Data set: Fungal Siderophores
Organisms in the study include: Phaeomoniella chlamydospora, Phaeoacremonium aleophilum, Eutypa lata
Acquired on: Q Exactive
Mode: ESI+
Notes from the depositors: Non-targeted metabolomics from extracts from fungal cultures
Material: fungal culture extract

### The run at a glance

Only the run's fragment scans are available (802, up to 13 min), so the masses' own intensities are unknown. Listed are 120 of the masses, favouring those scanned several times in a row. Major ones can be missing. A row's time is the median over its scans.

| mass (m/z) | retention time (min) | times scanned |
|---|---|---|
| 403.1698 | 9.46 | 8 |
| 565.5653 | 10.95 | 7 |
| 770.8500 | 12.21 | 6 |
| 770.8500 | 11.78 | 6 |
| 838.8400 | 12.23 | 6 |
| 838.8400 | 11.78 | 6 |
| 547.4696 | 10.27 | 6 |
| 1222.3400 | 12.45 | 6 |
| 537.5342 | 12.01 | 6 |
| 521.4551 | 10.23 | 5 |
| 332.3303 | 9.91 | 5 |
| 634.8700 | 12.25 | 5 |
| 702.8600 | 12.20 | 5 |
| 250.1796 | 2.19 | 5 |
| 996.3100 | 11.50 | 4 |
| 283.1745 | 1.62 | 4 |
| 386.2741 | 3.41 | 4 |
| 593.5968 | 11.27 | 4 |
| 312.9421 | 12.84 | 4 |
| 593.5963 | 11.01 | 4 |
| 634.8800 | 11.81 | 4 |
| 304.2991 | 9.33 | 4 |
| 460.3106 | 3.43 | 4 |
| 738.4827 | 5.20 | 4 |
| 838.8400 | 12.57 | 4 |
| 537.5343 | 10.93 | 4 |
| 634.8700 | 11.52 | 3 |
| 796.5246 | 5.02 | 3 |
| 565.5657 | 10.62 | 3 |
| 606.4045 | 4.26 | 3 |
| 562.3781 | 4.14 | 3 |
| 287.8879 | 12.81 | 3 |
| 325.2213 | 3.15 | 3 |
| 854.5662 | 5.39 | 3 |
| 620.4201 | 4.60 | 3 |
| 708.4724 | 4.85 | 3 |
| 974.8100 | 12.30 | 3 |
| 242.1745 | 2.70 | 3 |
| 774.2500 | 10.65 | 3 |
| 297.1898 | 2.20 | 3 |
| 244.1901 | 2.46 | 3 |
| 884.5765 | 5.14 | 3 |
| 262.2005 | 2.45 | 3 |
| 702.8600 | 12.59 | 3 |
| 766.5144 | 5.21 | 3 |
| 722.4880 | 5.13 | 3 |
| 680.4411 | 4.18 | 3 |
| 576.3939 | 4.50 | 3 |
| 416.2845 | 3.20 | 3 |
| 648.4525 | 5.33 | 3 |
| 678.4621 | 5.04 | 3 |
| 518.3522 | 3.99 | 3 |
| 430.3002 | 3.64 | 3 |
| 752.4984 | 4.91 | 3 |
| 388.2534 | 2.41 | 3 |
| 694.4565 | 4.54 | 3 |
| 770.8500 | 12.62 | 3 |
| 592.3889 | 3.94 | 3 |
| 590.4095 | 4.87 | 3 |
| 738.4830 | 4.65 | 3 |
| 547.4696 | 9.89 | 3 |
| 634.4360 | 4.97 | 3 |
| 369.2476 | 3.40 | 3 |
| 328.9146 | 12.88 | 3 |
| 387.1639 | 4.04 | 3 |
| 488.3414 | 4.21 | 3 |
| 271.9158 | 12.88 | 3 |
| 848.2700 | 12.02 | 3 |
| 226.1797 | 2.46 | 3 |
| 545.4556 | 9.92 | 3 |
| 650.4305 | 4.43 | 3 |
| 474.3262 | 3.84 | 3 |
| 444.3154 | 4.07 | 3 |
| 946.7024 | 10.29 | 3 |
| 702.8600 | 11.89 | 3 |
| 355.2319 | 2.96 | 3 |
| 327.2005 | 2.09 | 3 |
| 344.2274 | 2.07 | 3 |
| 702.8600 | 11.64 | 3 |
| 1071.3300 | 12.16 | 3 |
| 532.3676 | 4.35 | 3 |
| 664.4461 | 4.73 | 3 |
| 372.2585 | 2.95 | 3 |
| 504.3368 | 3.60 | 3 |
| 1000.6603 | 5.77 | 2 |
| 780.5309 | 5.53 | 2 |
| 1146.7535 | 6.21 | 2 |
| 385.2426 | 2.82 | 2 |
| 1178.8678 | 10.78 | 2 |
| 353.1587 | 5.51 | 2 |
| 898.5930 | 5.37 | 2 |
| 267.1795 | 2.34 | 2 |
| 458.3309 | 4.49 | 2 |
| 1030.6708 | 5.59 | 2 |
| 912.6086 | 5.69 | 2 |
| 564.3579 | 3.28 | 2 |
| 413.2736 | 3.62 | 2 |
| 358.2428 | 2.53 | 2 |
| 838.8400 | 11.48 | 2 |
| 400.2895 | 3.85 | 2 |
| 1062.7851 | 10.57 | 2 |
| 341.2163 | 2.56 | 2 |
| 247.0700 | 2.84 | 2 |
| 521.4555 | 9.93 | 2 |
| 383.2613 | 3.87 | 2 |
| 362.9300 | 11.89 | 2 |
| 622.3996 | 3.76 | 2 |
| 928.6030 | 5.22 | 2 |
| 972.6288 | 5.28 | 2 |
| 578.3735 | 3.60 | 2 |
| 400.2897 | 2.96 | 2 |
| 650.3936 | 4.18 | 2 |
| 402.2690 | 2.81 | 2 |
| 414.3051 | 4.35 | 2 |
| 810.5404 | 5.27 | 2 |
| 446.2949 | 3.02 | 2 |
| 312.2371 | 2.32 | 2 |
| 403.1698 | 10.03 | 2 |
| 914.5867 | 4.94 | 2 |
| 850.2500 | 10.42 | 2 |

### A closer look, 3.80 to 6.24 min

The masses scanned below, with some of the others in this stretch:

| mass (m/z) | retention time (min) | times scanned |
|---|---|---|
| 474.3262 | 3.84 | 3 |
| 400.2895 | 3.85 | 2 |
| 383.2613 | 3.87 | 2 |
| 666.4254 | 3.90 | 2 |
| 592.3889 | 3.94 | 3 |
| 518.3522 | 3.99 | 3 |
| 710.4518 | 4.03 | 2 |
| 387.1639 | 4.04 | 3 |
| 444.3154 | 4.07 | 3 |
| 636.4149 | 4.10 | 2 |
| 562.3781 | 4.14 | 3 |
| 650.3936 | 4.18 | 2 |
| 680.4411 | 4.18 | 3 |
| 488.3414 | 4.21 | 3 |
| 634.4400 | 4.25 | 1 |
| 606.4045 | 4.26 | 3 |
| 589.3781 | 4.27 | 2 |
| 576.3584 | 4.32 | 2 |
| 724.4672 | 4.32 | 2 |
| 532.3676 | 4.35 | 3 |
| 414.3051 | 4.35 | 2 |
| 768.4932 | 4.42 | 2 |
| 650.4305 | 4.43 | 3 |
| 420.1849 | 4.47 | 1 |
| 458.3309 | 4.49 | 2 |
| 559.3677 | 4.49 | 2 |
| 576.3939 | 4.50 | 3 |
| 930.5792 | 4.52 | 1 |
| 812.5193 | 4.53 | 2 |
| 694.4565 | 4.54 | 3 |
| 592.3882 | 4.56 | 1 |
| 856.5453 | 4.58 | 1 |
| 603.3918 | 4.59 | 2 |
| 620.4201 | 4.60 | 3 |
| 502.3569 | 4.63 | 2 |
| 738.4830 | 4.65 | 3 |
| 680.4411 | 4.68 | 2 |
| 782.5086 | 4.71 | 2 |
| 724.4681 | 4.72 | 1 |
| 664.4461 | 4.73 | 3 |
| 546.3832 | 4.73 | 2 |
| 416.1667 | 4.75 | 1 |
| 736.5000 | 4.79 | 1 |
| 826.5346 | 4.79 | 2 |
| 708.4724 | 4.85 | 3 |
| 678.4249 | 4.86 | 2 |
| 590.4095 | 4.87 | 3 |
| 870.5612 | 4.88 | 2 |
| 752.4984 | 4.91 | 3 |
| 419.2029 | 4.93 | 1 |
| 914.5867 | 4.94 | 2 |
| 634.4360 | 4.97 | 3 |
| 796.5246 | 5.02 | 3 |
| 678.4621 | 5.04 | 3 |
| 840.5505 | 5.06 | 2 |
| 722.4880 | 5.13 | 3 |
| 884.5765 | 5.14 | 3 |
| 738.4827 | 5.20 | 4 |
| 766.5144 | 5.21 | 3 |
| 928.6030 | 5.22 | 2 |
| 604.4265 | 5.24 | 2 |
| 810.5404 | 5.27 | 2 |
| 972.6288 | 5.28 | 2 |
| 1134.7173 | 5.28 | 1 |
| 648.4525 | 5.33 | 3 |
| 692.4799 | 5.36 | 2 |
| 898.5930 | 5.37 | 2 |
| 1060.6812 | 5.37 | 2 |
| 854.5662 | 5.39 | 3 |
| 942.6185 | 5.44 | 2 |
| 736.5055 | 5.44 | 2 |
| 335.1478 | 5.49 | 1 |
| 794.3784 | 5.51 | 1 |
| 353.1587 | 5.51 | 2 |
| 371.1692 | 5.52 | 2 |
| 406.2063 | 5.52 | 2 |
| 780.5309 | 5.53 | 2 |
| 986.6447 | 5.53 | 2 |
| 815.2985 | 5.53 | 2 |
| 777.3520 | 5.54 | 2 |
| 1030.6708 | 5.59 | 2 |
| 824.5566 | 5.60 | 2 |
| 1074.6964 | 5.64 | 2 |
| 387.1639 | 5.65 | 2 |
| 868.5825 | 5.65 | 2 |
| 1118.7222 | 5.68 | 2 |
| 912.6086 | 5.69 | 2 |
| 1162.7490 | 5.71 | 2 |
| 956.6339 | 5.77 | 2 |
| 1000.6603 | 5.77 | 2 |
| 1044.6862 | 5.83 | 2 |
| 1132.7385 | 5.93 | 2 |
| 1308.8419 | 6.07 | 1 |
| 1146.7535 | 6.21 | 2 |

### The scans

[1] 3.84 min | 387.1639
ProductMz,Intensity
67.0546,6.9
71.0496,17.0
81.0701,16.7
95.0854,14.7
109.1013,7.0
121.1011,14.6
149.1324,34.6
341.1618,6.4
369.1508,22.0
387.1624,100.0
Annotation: C18H27O9+; most likely C18H26O9 as [M+H]+. No structure assigned. Confidence 0.81.
Annotated peaks: 67.0546 C5H7+; 71.0496 C4H7O+; 81.0701 C6H9+; 95.0854 C7H11+; 109.1013 C8H13+; 121.1011 C9H13+; 149.1324 C11H17+; 387.1624 precursor

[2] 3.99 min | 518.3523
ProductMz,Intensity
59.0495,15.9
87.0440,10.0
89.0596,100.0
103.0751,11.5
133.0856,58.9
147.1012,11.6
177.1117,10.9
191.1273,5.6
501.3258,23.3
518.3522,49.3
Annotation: C23H52NO11+; most likely C23H48O11 as [M+NH4]+. No structure assigned. Confidence 0.96.
Annotated peaks: 59.0495 C3H7O+; 87.0440 C4H7O2+; 89.0596 C4H9O2+; 103.0751 C5H11O2+; 147.1012 C7H15O3+; 191.1273 C9H19O4+; 501.3258 C23H49O11+ (loss of NH3); 518.3522 precursor

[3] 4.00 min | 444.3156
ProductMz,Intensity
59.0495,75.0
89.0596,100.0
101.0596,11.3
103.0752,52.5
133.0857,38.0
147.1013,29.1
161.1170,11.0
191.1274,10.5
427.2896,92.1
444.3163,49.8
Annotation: C20H46NO9+; most likely C20H42O9 as [M+NH4]+. No structure assigned. Confidence 0.91. Class: Organooxygen compounds.
Annotated peaks: 59.0495 C3H7O+; 89.0596 C4H9O2+; 101.0596 C5H9O2+; 103.0752 C5H11O2+; 147.1013 C7H15O3+; 161.1170 C8H17O3+; 191.1274 C9H19O4+; 427.2896 C20H43O9+ (loss of NH3); 444.3163 precursor

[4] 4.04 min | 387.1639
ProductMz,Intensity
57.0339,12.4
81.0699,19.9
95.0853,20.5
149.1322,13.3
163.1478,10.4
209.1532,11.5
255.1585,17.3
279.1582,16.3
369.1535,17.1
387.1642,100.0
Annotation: Ion formula probably C18H27O9+. Confidence 0.89.
Annotated peaks: 57.0339 C3H5O+; 81.0699 C6H9+; 95.0853 C7H11+; 149.1322 C11H17+; 163.1478 C12H19+; 209.1532 C13H21O2+; 255.1585 C14H23O4+; 279.1582 C16H23O4+; 369.1535 C18H25O8+ (loss of H2O); 387.1642 precursor

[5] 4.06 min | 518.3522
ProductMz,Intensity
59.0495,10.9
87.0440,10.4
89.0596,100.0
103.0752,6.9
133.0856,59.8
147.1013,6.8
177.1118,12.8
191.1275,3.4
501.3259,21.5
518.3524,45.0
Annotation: C23H52NO11+; most likely C23H48O11 as [M+NH4]+. No structure assigned. Confidence 0.97.
Annotated peaks: 59.0495 C3H7O+; 87.0440 C4H7O2+; 89.0596 C4H9O2+; 103.0752 C5H11O2+; 147.1013 C7H15O3+; 501.3259 C23H49O11+ (loss of NH3); 518.3524 precursor

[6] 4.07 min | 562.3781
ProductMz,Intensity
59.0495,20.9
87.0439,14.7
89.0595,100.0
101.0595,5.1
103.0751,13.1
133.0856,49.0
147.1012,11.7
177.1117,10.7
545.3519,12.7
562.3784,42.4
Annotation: C25H56NO12+; most likely C25H52O12 as [M+NH4]+. No structure assigned. Confidence 0.98. Class: Organooxygen compounds.
Annotated peaks: 59.0495 C3H7O+; 87.0439 C4H7O2+; 89.0595 C4H9O2+; 101.0595 C5H9O2+; 103.0751 C5H11O2+; 147.1012 C7H15O3+; 545.3519 C25H53O12+ (loss of NH3); 562.3784 precursor
Possible structures for C25H52O12 [M+NH4]+ (probability): CC(C)OCCOCCOCCOCCOCCOCCOCCOCCOCCOCCOCCO 6%; CCOCCOCCOCCOCCOCCOCCOCCOCCOCCOCCOCCOC 5%; CC(COCCOCCOCCOCCOCCO)OCC(C)OCC(C)OCCOCCOCCO (in silico) 4%; not listed 85%

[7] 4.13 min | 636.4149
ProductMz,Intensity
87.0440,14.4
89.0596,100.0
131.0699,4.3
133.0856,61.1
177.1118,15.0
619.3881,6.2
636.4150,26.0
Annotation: C28H62NO14+; most likely C28H58O14 as [M+NH4]+. No structure assigned. Confidence 0.94. Class: Organooxygen compounds.
Annotated peaks: 87.0440 C4H7O2+; 89.0596 C4H9O2+; 131.0699 C6H11O3+; 619.3881 C28H59O14+ (loss of NH3); 636.4150 precursor
Possible structures for C28H58O14 [M+NH4]+ (probability): CCOCCOCCOCCOCCOCCOCCOCCOCCOCCOCCOCCOCCOCCO 19%; OCCOCCOCCOCCOCCOCCOCCCCOCCOCCOCCOCCOCCOCCO (in silico) 13%; not listed 68%

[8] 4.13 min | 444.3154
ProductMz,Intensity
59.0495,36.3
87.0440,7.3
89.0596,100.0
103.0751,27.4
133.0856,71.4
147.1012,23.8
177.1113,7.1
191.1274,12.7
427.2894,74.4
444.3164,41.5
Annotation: C20H46NO9+; most likely C20H42O9 as [M+NH4]+. No structure assigned. Confidence 0.92.
Annotated peaks: 59.0495 C3H7O+; 87.0440 C4H7O2+; 89.0596 C4H9O2+; 103.0751 C5H11O2+; 147.1012 C7H15O3+; 191.1274 C9H19O4+; 427.2894 C20H43O9+ (loss of NH3); 444.3164 precursor

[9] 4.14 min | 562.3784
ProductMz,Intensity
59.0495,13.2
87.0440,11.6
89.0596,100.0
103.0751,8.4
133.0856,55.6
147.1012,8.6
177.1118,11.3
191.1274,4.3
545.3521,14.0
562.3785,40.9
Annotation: C25H56NO12+; most likely C25H52O12 as [M+NH4]+. No structure assigned. Confidence 0.99. Class: Organooxygen compounds.
Annotated peaks: 59.0495 C3H7O+; 87.0440 C4H7O2+; 89.0596 C4H9O2+; 103.0751 C5H11O2+; 147.1012 C7H15O3+; 191.1274 C9H19O4+; 545.3521 C25H53O12+ (loss of NH3); 562.3785 precursor
Possible structures for C25H52O12 [M+NH4]+ (probability): CC(C)OCCOCCOCCOCCOCCOCCOCCOCCOCCOCCOCCO 6%; CCOCCOCCOCCOCCOCCOCCOCCOCCOCCOCCOCCOC 5%; CC(COCCOCCOCCOCCOCCO)OCC(C)OCC(C)OCCOCCOCCO (in silico) 4%; not listed 85%

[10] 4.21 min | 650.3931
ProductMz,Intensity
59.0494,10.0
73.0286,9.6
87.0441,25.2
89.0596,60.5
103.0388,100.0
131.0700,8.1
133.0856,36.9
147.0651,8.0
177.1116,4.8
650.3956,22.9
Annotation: C28H60NO15+; most likely C28H56O15 as [M+NH4]+. No structure assigned. Confidence 0.97. Class: Carboxylic acids and derivatives.
Annotated peaks: 59.0494 C3H7O+; 73.0286 C3H5O2+; 87.0441 C4H7O2+; 89.0596 C4H9O2+; 103.0388 C4H7O3+; 131.0700 C6H11O3+; 147.0651 C6H11O4+; 650.3956 precursor
Possible structures for C28H56O15 [M+NH4]+ (probability): CCOC(=O)COCCOCCOCCOCCOCCOCCOCCOCCOCCOCCOCCOCCO (in silico) 6%; COC(=O)CCOCCOCCOCCOCCOCCOCCOCCOCCOCCOCCOCCOCCO 4%; not listed 90%

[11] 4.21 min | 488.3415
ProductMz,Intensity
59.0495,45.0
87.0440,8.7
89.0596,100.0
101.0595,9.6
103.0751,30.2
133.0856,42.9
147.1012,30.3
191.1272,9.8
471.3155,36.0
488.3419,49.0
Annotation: C22H50NO10+; most likely C22H46O10 as [M+NH4]+. No structure assigned. Confidence 0.98.
Annotated peaks: 59.0495 C3H7O+; 87.0440 C4H7O2+; 89.0596 C4H9O2+; 101.0595 C5H9O2+; 103.0751 C5H11O2+; 147.1012 C7H15O3+; 191.1272 C9H19O4+; 471.3155 C22H47O10+ (loss of NH3); 488.3419 precursor
Possible structures for C22H46O10 [M+NH4]+ (probability): CCCOCCOCCOCCOCCOCCOCCOCCOCCOCCOC 28%; COCCOCCOCCOCCOCCOCCOCCOCCOCCOC(C)C 11%; not listed 61%

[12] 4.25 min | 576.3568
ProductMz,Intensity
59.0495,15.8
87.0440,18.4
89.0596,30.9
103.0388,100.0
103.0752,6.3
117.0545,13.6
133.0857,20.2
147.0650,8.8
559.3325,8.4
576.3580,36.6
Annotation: C25H54NO13+; most likely C25H50O13 as [M+NH4]+. No structure assigned. Confidence 0.99.
Annotated peaks: 59.0495 C3H7O+; 87.0440 C4H7O2+; 89.0596 C4H9O2+; 103.0388 C4H7O3+; 103.0752 C5H11O2+; 117.0545 C5H9O3+; 147.0650 C6H11O4+; 559.3325 C25H51O13+ (loss of NH3); 576.3580 precursor

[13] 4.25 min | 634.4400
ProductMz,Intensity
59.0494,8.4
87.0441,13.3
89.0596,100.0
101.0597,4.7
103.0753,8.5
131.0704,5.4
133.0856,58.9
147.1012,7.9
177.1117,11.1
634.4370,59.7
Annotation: Fragments with one fitting formula: 147.1012 C7H15O3+, 131.0704 C6H11O3+, 103.0753 C5H11O2+, 89.0596 C4H9O2+, 87.0441 C4H7O2+, 59.0494 C3H7O+. Often a marker: 89.0596 (polyethylene glycol unit); isomers are possible. Tentative formulas, best first: C31H66NNaO8P+ 0.11; C35H60N3O7+ 0.11.

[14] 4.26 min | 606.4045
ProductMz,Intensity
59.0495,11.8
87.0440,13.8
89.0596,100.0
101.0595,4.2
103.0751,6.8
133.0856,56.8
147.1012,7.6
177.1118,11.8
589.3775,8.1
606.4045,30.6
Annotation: C27H60NO13+; most likely C27H56O13 as [M+NH4]+. No structure assigned. Confidence 0.99.
Annotated peaks: 59.0495 C3H7O+; 87.0440 C4H7O2+; 89.0596 C4H9O2+; 101.0595 C5H9O2+; 103.0751 C5H11O2+; 147.1012 C7H15O3+; 589.3775 C27H57O13+ (loss of NH3); 606.4045 precursor

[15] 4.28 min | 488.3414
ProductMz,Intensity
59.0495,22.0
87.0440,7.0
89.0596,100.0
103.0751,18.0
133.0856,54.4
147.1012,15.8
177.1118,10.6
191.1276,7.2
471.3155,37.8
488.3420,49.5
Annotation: C22H50NO10+; most likely C22H46O10 as [M+NH4]+. No structure assigned. Confidence 0.98.
Annotated peaks: 59.0495 C3H7O+; 87.0440 C4H7O2+; 89.0596 C4H9O2+; 103.0751 C5H11O2+; 147.1012 C7H15O3+; 191.1276 C9H19O4+; 471.3155 C22H47O10+ (loss of NH3); 488.3420 precursor
Possible structures for C22H46O10 [M+NH4]+ (probability): CCCOCCOCCOCCOCCOCCOCCOCCOCCOCCOC 28%; COCCOCCOCCOCCOCCOCCOCCOCCOCCOC(C)C 11%; not listed 61%

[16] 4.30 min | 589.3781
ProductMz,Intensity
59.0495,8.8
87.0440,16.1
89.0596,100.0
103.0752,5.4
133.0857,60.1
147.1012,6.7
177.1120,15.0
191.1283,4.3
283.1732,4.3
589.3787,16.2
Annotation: Appears at about the same time as scan 14, and together they fit one molecule, C27H56O13, as [M+NH4]+ there and [M+H]+ here. That would make the ion C27H57O13+.
Annotated peaks: 59.0495 C3H7O+; 87.0440 C4H7O2+; 89.0596 C4H9O2+; 103.0752 C5H11O2+; 147.1012 C7H15O3+; 191.1283 C9H19O4+; 589.3787 precursor

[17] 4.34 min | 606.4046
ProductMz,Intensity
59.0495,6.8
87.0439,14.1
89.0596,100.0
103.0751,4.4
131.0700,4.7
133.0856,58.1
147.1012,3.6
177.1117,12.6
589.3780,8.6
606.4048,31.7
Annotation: C27H60NO13+; most likely C27H56O13 as [M+NH4]+. No structure assigned. Confidence 0.99. Class: Organooxygen compounds.
Annotated peaks: 59.0495 C3H7O+; 87.0439 C4H7O2+; 89.0596 C4H9O2+; 103.0751 C5H11O2+; 131.0700 C6H11O3+; 589.3780 C27H57O13+ (loss of NH3); 606.4048 precursor

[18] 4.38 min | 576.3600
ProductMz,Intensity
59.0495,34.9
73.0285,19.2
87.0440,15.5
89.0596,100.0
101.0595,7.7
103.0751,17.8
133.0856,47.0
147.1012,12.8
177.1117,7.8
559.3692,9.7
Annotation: Ion formula probably C25H54NO13+. This scan alone may not settle the call. Confidence 0.54.
Annotated peaks: 59.0495 C3H7O+; 73.0285 C3H5O2+; 87.0440 C4H7O2+; 89.0596 C4H9O2+; 101.0595 C5H9O2+; 103.0751 C5H11O2+; 147.1012 C7H15O3+

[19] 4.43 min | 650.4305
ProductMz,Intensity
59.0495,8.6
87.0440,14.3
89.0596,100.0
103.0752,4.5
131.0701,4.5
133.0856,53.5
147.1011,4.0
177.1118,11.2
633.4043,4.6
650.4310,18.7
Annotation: C29H64NO14+; most likely C29H60O14 as [M+NH4]+. No structure assigned. Confidence 0.92.
Annotated peaks: 59.0495 C3H7O+; 87.0440 C4H7O2+; 89.0596 C4H9O2+; 103.0752 C5H11O2+; 131.0701 C6H11O3+; 633.4043 C29H61O14+ (loss of NH3); 650.4310 precursor

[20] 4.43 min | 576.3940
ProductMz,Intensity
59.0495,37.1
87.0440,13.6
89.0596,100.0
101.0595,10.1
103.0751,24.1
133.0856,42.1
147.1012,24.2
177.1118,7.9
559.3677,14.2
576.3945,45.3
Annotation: C26H58NO12+; most likely C26H54O12 as [M+NH4]+. No structure assigned. Confidence 0.97. Class: Organooxygen compounds.
Annotated peaks: 59.0495 C3H7O+; 87.0440 C4H7O2+; 89.0596 C4H9O2+; 101.0595 C5H9O2+; 103.0751 C5H11O2+; 147.1012 C7H15O3+; 559.3677 C26H55O12+ (loss of NH3); 576.3945 precursor
Possible structures for C26H54O12 [M+NH4]+ (probability): COCCOCCOCCOCCOCCOCCOCCOCCOCCOCCOCCOC(C)C 21%; CCCOCCOCCOCCOCCOCCOCCOCCOCCOCCOCCOCCOC 9%; CCCOCCOCCOCCOCC(COCCOCCOCCOC)OCCOCCOCCOC 4%; not listed 66%

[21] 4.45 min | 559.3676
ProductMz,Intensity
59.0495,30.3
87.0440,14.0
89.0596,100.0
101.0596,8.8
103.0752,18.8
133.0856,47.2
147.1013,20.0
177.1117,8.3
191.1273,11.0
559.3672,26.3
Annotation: Appears at about the same time as scan 20, and the two masses fit one molecule, C26H54O12, as [M+NH4]+ there and [M+H]+ here. The ion is then C26H55O12+.
Annotated peaks: 59.0495 C3H7O+; 87.0440 C4H7O2+; 89.0596 C4H9O2+; 101.0596 C5H9O2+; 103.0752 C5H11O2+; 147.1013 C7H15O3+; 191.1273 C9H19O4+; 559.3672 precursor

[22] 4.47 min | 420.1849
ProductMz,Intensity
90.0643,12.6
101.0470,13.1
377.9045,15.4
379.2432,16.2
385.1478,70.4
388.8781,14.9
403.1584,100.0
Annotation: Mass differences fit NH3 to 403.1584, H2O + NH3 to 385.1478. Tentative formulas, best first: C18H30NO10+ 0.54. Top candidate: [M+NH4]+ of C18H26O10. If C18H30NO10+: peaks explained: 403.1584 C18H27O10+, 385.1478 C18H25O9+.

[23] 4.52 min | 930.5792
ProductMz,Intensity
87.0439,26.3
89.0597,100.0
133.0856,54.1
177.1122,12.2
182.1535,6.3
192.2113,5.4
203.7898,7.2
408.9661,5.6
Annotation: Fragments with one fitting formula: 89.0597 C4H9O2+, 87.0439 C4H7O2+. Often a marker: 89.0597 (polyethylene glycol unit); isomers are possible.

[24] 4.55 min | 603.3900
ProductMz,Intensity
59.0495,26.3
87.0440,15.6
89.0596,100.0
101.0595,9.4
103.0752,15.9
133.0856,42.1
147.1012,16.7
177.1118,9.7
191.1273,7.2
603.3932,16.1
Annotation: Fragments with one fitting formula: 147.1012 C7H15O3+, 103.0752 C5H11O2+, 101.0595 C5H9O2+, 89.0596 C4H9O2+, 87.0440 C4H7O2+, 59.0495 C3H7O+. Often a marker: 89.0596 (polyethylene glycol unit); isomers are possible.

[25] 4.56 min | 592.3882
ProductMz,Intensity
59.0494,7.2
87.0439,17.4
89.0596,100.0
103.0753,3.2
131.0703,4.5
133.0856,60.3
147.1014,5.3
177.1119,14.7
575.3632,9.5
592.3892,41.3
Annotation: C26H58NO13+; most likely C26H54O13 as [M+NH4]+. No structure assigned. Confidence 0.81. Class: Organooxygen compounds.
Annotated peaks: 59.0494 C3H7O+; 87.0439 C4H7O2+; 89.0596 C4H9O2+; 131.0703 C6H11O3+; 147.1014 C7H15O3+; 575.3632 C26H55O13+ (loss of NH3); 592.3892 precursor
Possible structures for C26H54O13 [M+NH4]+ (probability): CCOCCOCCOCCOCCOCCOCCOCCOCCOCCOCCOCCOCCO 16%; OCCOCCOCCOCCOCCOCCCCOCCOCCOCCOCCOCCOCCO 9%; not listed 75%

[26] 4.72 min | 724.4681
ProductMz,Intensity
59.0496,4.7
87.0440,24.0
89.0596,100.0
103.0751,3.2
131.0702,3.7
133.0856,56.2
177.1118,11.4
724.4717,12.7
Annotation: Ion formula probably C32H70NO16+. Confidence 0.59.
Annotated peaks: 59.0496 C3H7O+; 87.0440 C4H7O2+; 89.0596 C4H9O2+; 724.4717 precursor
Possible structures for C32H66O16 [M+NH4]+ (probability): OCCOCCOCCOCCOCCOCCOCCOCCCCOCCOCCOCCOCCOCCOCCOCCO (in silico) 11%; CCOCCOCCOCCOCCOCCOCCOCCOCCOCCOCCOCCOCCOCCOCCOCCO 4%; not listed 85%

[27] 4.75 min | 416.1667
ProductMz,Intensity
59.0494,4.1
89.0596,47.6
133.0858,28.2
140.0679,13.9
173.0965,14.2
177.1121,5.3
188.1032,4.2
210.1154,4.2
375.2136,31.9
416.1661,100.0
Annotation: Fragments with one fitting formula: 89.0596 C4H9O2+, 59.0494 C3H7O+. Often a marker: 89.0596 (polyethylene glycol unit); isomers are possible.

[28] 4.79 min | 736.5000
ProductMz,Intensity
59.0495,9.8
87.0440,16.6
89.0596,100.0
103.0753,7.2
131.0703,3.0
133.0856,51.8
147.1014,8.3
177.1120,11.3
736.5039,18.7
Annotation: Fragments with one fitting formula: 147.1014 C7H15O3+, 103.0753 C5H11O2+, 89.0596 C4H9O2+, 87.0440 C4H7O2+, 59.0495 C3H7O+. Often a marker: 89.0596 (polyethylene glycol unit); isomers are possible. Tentative formulas, best first: C41H70NO10+ 0.18.

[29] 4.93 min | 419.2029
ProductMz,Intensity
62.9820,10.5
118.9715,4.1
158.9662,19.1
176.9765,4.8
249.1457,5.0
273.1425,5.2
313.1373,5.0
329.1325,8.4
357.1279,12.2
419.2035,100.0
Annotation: Composition C21H32NaO7+; not identified further. This ion alone may not settle the call.

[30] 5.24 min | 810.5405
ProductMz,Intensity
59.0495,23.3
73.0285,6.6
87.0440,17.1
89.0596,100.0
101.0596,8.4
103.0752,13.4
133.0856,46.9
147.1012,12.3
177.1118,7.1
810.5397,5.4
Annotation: Fragments with one fitting formula: 147.1012 C7H15O3+, 103.0752 C5H11O2+, 101.0596 C5H9O2+, 89.0596 C4H9O2+, 87.0440 C4H7O2+, 73.0285 C3H5O2+, 59.0495 C3H7O+. Often a marker: 89.0596 (polyethylene glycol unit); isomers are possible.

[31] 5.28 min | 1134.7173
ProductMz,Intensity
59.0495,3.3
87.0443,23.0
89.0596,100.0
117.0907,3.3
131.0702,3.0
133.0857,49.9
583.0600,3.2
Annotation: Fragments with one fitting formula: 89.0596 C4H9O2+, 87.0443 C4H7O2+. Often a marker: 89.0596 (polyethylene glycol unit); isomers are possible.

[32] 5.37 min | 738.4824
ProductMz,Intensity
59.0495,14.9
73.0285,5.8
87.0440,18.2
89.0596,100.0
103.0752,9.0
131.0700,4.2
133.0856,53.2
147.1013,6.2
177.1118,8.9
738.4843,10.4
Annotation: C33H72NO16+; most likely C33H68O16 as [M+NH4]+. No structure assigned. Confidence 0.81.
Annotated peaks: 59.0495 C3H7O+; 73.0285 C3H5O2+; 87.0440 C4H7O2+; 89.0596 C4H9O2+; 103.0752 C5H11O2+; 131.0700 C6H11O3+; 147.1013 C7H15O3+; 738.4843 precursor
Possible structures for C33H68O16 [M+NH4]+ (probability): CCCOCCOCCOCCOCCOCCOCCOCCOCCOCCOCCOCCOCCOCCOCCOCCO 20%; not listed 80%

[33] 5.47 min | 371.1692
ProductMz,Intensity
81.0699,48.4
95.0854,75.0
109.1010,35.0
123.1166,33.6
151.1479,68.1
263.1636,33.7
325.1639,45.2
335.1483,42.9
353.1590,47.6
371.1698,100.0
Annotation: Composition C18H27O8+; not identified further. Confidence 0.99.
Annotated peaks: 81.0699 C6H9+; 95.0854 C7H11+; 109.1010 C8H13+; 123.1166 C9H15+; 151.1479 C11H19+; 263.1636 C16H23O3+; 325.1639 C17H25O6+ (loss of CH2O2); 335.1483 C18H23O6+ (loss of 2 H2O); 353.1590 C18H25O7+ (loss of H2O); 371.1698 precursor

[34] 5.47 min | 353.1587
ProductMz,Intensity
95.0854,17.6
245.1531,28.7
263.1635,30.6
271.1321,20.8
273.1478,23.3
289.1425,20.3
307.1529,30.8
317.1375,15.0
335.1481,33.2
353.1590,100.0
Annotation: Composition C18H25O7+; not identified further. Confidence 1.00.
Annotated peaks: 95.0854 C7H11+; 245.1531 C16H21O2+; 263.1635 C16H23O3+ (loss of C2H2O4); 271.1321 C17H19O3+; 273.1478 C17H21O3+ (loss of CH4O4); 289.1425 C17H21O4+ (loss of CH2O2 + H2O); 307.1529 C17H23O5+ (loss of CH2O2); 317.1375 C18H21O5+ (loss of 2 H2O); 335.1481 C18H23O6+ (loss of H2O); 353.1590 precursor

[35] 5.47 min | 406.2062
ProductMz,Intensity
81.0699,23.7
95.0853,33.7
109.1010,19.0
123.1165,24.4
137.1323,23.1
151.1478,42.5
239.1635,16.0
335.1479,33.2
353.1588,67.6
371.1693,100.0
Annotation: Composition C18H32NO9+; not identified further. Confidence 0.99.
Annotated peaks: 81.0699 C6H9+; 95.0853 C7H11+; 109.1010 C8H13+; 123.1165 C9H15+; 137.1323 C10H17+; 151.1478 C11H19+; 239.1635 C14H23O3+; 335.1479 C18H23O6+; 353.1588 C18H25O7+ (loss of 2 H2O + NH3); 371.1693 C18H27O8+ (loss of H2O + NH3)

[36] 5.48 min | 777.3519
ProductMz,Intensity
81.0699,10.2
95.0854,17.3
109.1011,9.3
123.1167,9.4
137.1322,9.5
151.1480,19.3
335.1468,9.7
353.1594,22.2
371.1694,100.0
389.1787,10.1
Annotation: Composition C36H57O18+; not identified further. Confidence 0.93.
Annotated peaks: 81.0699 C6H9+; 95.0854 C7H11+; 109.1011 C8H13+; 123.1167 C9H15+; 137.1322 C10H17+; 151.1480 C11H19+; 353.1594 C18H25O7+; 371.1694 C18H27O8+

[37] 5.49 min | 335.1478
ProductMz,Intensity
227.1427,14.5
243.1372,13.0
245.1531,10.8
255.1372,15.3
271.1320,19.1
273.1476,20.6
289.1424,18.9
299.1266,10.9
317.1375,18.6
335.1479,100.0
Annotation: Composition C18H23O6+; not identified further. Confidence 1.00.
Annotated peaks: 227.1427 C16H19O+; 243.1372 C16H19O2+ (loss of C2H4O4); 245.1531 C16H21O2+ (loss of C2H2O4); 255.1372 C17H19O2+ (loss of CH4O4); 271.1320 C17H19O3+ (loss of CH2O2 + H2O); 273.1476 C17H21O3+ (loss of CH2O3); 289.1424 C17H21O4+ (loss of CH2O2); 299.1266 C18H19O4+ (loss of 2 H2O); 317.1375 C18H21O5+ (loss of H2O); 335.1479 precursor

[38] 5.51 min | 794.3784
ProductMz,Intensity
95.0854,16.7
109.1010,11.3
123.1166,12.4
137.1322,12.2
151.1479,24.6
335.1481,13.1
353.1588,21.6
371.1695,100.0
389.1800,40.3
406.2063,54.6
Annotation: Ion formula probably C36H60NO18+. This ion alone may not settle the call. Confidence 0.81.
Annotated peaks: 95.0854 C7H11+; 109.1010 C8H13+; 123.1166 C9H15+; 137.1322 C10H17+; 151.1479 C11H19+; 335.1481 C18H23O6+; 353.1588 C18H25O7+; 371.1695 C18H27O8+; 389.1800 C18H29O9+; 406.2063 C18H32NO9+

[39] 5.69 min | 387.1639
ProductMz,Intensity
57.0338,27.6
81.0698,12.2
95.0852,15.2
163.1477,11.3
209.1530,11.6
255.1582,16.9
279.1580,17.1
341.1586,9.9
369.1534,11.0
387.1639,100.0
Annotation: Ion formula probably C18H27O9+. Confidence 0.89.
Annotated peaks: 57.0338 C3H5O+; 81.0698 C6H9+; 95.0852 C7H11+; 163.1477 C12H19+; 209.1530 C13H21O2+; 255.1582 C14H23O4+; 279.1580 C16H23O4+; 341.1586 C17H25O7+ (loss of CH2O2); 369.1534 C18H25O8+ (loss of H2O); 387.1639 precursor

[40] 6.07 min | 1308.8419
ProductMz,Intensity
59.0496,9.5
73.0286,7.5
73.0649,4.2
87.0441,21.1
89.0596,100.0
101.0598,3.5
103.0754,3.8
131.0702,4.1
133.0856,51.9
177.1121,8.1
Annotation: Fragments with one fitting formula: 89.0596 C4H9O2+, 87.0441 C4H7O2+, 73.0286 C3H5O2+, 59.0496 C3H7O+. Often a marker: 89.0596 (polyethylene glycol unit); isomers are possible.

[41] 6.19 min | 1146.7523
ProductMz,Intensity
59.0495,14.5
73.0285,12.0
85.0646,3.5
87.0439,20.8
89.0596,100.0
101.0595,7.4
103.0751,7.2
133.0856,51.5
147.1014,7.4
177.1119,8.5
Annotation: Fragments with one fitting formula: 147.1014 C7H15O3+, 103.0751 C5H11O2+, 101.0595 C5H9O2+, 89.0596 C4H9O2+, 87.0439 C4H7O2+, 73.0285 C3H5O2+, 59.0495 C3H7O+. Often a marker: 89.0596 (polyethylene glycol unit); isomers are possible.

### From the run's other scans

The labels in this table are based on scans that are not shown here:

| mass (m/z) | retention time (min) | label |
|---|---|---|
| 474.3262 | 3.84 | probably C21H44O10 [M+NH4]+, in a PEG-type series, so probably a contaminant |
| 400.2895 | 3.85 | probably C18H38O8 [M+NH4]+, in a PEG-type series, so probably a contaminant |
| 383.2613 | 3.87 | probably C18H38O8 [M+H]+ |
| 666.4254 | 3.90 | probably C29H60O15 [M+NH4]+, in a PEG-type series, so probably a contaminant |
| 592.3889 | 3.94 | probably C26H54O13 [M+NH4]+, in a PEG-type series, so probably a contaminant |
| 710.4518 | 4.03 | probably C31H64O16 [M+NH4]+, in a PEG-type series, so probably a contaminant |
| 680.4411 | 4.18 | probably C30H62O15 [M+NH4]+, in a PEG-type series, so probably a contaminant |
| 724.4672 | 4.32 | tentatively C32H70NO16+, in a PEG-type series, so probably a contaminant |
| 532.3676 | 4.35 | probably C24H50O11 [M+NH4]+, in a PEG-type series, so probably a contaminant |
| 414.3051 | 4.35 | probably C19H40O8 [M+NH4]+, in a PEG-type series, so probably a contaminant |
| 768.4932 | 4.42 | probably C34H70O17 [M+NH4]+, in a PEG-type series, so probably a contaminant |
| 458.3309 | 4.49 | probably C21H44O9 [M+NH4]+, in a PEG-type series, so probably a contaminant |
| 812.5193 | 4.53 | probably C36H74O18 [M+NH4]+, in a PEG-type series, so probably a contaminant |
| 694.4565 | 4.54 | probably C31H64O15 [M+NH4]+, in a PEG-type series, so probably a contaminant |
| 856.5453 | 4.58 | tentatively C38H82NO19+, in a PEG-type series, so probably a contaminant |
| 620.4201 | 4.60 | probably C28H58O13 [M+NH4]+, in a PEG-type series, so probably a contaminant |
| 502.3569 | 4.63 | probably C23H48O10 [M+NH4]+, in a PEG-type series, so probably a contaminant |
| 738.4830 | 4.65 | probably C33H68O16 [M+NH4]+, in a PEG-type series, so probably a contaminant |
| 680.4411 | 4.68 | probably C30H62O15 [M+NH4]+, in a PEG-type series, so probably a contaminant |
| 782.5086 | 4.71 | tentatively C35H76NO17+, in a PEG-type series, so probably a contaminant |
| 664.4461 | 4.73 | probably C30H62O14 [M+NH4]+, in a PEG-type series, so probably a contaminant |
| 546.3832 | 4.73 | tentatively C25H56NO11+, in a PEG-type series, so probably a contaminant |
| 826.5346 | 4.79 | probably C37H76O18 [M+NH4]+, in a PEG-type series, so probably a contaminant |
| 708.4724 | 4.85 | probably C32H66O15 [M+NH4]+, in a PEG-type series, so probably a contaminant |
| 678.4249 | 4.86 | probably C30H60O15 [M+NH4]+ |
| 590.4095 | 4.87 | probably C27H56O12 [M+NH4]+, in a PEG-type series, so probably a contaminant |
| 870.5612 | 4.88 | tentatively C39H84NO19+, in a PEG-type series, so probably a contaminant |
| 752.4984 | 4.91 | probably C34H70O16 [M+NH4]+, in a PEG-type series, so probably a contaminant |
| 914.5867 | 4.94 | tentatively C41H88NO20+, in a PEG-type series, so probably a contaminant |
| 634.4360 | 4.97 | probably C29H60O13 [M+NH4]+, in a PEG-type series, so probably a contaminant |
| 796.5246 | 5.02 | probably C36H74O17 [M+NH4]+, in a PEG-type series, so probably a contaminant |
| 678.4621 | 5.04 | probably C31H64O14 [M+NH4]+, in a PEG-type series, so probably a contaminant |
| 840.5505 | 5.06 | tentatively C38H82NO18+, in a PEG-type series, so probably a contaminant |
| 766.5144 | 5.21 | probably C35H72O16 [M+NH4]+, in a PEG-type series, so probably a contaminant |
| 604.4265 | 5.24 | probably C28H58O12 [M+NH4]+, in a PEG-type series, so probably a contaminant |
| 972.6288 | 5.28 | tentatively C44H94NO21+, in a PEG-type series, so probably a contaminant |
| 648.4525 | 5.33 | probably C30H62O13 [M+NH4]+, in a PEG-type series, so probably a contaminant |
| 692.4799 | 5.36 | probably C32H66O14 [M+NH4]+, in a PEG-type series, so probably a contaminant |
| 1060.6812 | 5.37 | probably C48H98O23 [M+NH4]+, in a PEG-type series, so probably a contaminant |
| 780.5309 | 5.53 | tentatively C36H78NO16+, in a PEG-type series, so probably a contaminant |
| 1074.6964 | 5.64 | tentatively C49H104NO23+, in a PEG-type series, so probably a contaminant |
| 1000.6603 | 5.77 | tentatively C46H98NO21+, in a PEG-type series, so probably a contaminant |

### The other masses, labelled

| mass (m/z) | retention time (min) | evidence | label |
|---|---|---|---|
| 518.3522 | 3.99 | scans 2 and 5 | probably C23H48O11 [M+NH4]+, in a PEG-type series, so probably a contaminant |
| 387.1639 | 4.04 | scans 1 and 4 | probably C18H26O9 [M+H]+ |
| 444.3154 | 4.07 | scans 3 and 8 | probably C20H42O9 [M+NH4]+, in a PEG-type series, so probably a contaminant |
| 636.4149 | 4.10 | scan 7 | probably C28H58O14 [M+NH4]+, in a PEG-type series, so probably a contaminant |
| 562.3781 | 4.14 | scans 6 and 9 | probably C25H52O12 [M+NH4]+, in a PEG-type series, so probably a contaminant |
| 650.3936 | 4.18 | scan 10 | probably C28H56O15 [M+NH4]+, in a PEG-type series, so probably a contaminant |
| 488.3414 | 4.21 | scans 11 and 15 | probably C22H46O10 [M+NH4]+, in a PEG-type series, so probably a contaminant |
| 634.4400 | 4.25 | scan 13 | unknown |
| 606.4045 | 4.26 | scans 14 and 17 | probably C27H56O13 [M+NH4]+, in a PEG-type series, so probably a contaminant |
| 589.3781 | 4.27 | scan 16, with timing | probably [M+H]+ of the molecule that gives 606.4045 (C27H56O13), in a PEG-type series, so probably a contaminant |
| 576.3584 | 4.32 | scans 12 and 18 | probably C25H50O13 [M+NH4]+, in a PEG-type series, so probably a contaminant |
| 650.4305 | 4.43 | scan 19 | probably C29H60O14 [M+NH4]+, in a PEG-type series, so probably a contaminant |
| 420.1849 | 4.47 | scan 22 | unknown |
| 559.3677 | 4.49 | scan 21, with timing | probably [M+H]+ of the molecule that gives 576.3939 (C26H54O12), in a PEG-type series, so probably a contaminant |
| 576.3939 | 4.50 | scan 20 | probably C26H54O12 [M+NH4]+, in a PEG-type series, so probably a contaminant |
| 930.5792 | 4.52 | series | likely an ethoxylated polymer, in a series 44.026 Da apart in neutral mass |
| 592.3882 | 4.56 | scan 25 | probably C26H54O13 [M+NH4]+, in a PEG-type series, so probably a contaminant |
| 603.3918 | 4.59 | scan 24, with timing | probably [M+H]+ of the molecule that gives 620.4201 (C28H58O13), in a PEG-type series, so probably a contaminant |
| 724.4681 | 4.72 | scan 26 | tentatively C32H70NO16+, in a PEG-type series, so probably a contaminant |
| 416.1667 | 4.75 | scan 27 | unknown |
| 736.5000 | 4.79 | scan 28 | unknown |
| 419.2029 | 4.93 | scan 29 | probably C21H32NaO7+ |
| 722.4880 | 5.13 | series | likely an ethoxylated polymer, in a series 44.026 Da apart in neutral mass |
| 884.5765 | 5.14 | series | likely an ethoxylated polymer, in a series 44.026 Da apart in neutral mass |
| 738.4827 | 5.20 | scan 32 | probably C33H68O16 [M+NH4]+, in a PEG-type series, so probably a contaminant |
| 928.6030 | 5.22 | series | likely an ethoxylated polymer, in a series 44.026 Da apart in neutral mass |
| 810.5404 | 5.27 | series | likely an ethoxylated polymer, in a series 44.026 Da apart in neutral mass |
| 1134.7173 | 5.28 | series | likely an ethoxylated polymer, in a series 44.026 Da apart in neutral mass |
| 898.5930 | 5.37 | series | likely an ethoxylated polymer, in a series 44.026 Da apart in neutral mass |
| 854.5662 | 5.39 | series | likely an ethoxylated polymer, in a series 44.026 Da apart in neutral mass |
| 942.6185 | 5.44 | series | likely an ethoxylated polymer, in a series 44.026 Da apart in neutral mass |
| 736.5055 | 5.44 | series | likely an ethoxylated polymer, in a series 44.026 Da apart in neutral mass |
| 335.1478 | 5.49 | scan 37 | C18H23O6+ |
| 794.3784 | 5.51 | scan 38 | tentatively C36H60NO18+ |
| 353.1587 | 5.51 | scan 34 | C18H25O7+ |
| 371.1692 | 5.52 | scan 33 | C18H27O8+ |
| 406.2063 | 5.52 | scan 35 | C18H32NO9+ |
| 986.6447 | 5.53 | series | likely an ethoxylated polymer, in a series 44.026 Da apart in neutral mass |
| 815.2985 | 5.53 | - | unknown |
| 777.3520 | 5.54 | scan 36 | C36H57O18+ |
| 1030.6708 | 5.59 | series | likely an ethoxylated polymer, in a series 44.026 Da apart in neutral mass |
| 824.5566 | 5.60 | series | likely an ethoxylated polymer, in a series 44.026 Da apart in neutral mass |
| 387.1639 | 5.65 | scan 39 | tentatively C18H27O9+ |
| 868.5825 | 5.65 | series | likely an ethoxylated polymer, in a series 44.026 Da apart in neutral mass |
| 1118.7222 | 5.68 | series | likely an ethoxylated polymer, in a series 44.026 Da apart in neutral mass |
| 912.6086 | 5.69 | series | likely an ethoxylated polymer, in a series 44.026 Da apart in neutral mass |
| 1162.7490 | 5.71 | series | likely an ethoxylated polymer, in a series 44.026 Da apart in neutral mass |
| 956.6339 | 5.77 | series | likely an ethoxylated polymer, in a series 44.026 Da apart in neutral mass |
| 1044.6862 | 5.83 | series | likely an ethoxylated polymer, in a series 44.026 Da apart in neutral mass |
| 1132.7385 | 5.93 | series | likely an ethoxylated polymer, in a series 44.026 Da apart in neutral mass |
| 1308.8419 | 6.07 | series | likely an ethoxylated polymer, in a series 44.026 Da apart in neutral mass |
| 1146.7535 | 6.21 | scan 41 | unknown |

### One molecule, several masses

- At 4.26 min, 2 masses probably come from one molecule, C27H56O13, in a PEG-type series, so probably a contaminant: 606.4045 [M+NH4]+ and 589.3781 [M+H]+.
- At 4.50 min, 2 masses probably come from one molecule, C26H54O12, in a PEG-type series, so probably a contaminant: 576.3939 [M+NH4]+ and 559.3677 [M+H]+.
- At 4.60 min, 2 masses probably come from one molecule, C28H58O13, in a PEG-type series, so probably a contaminant: 620.4201 [M+NH4]+ and 603.3918 [M+H]+.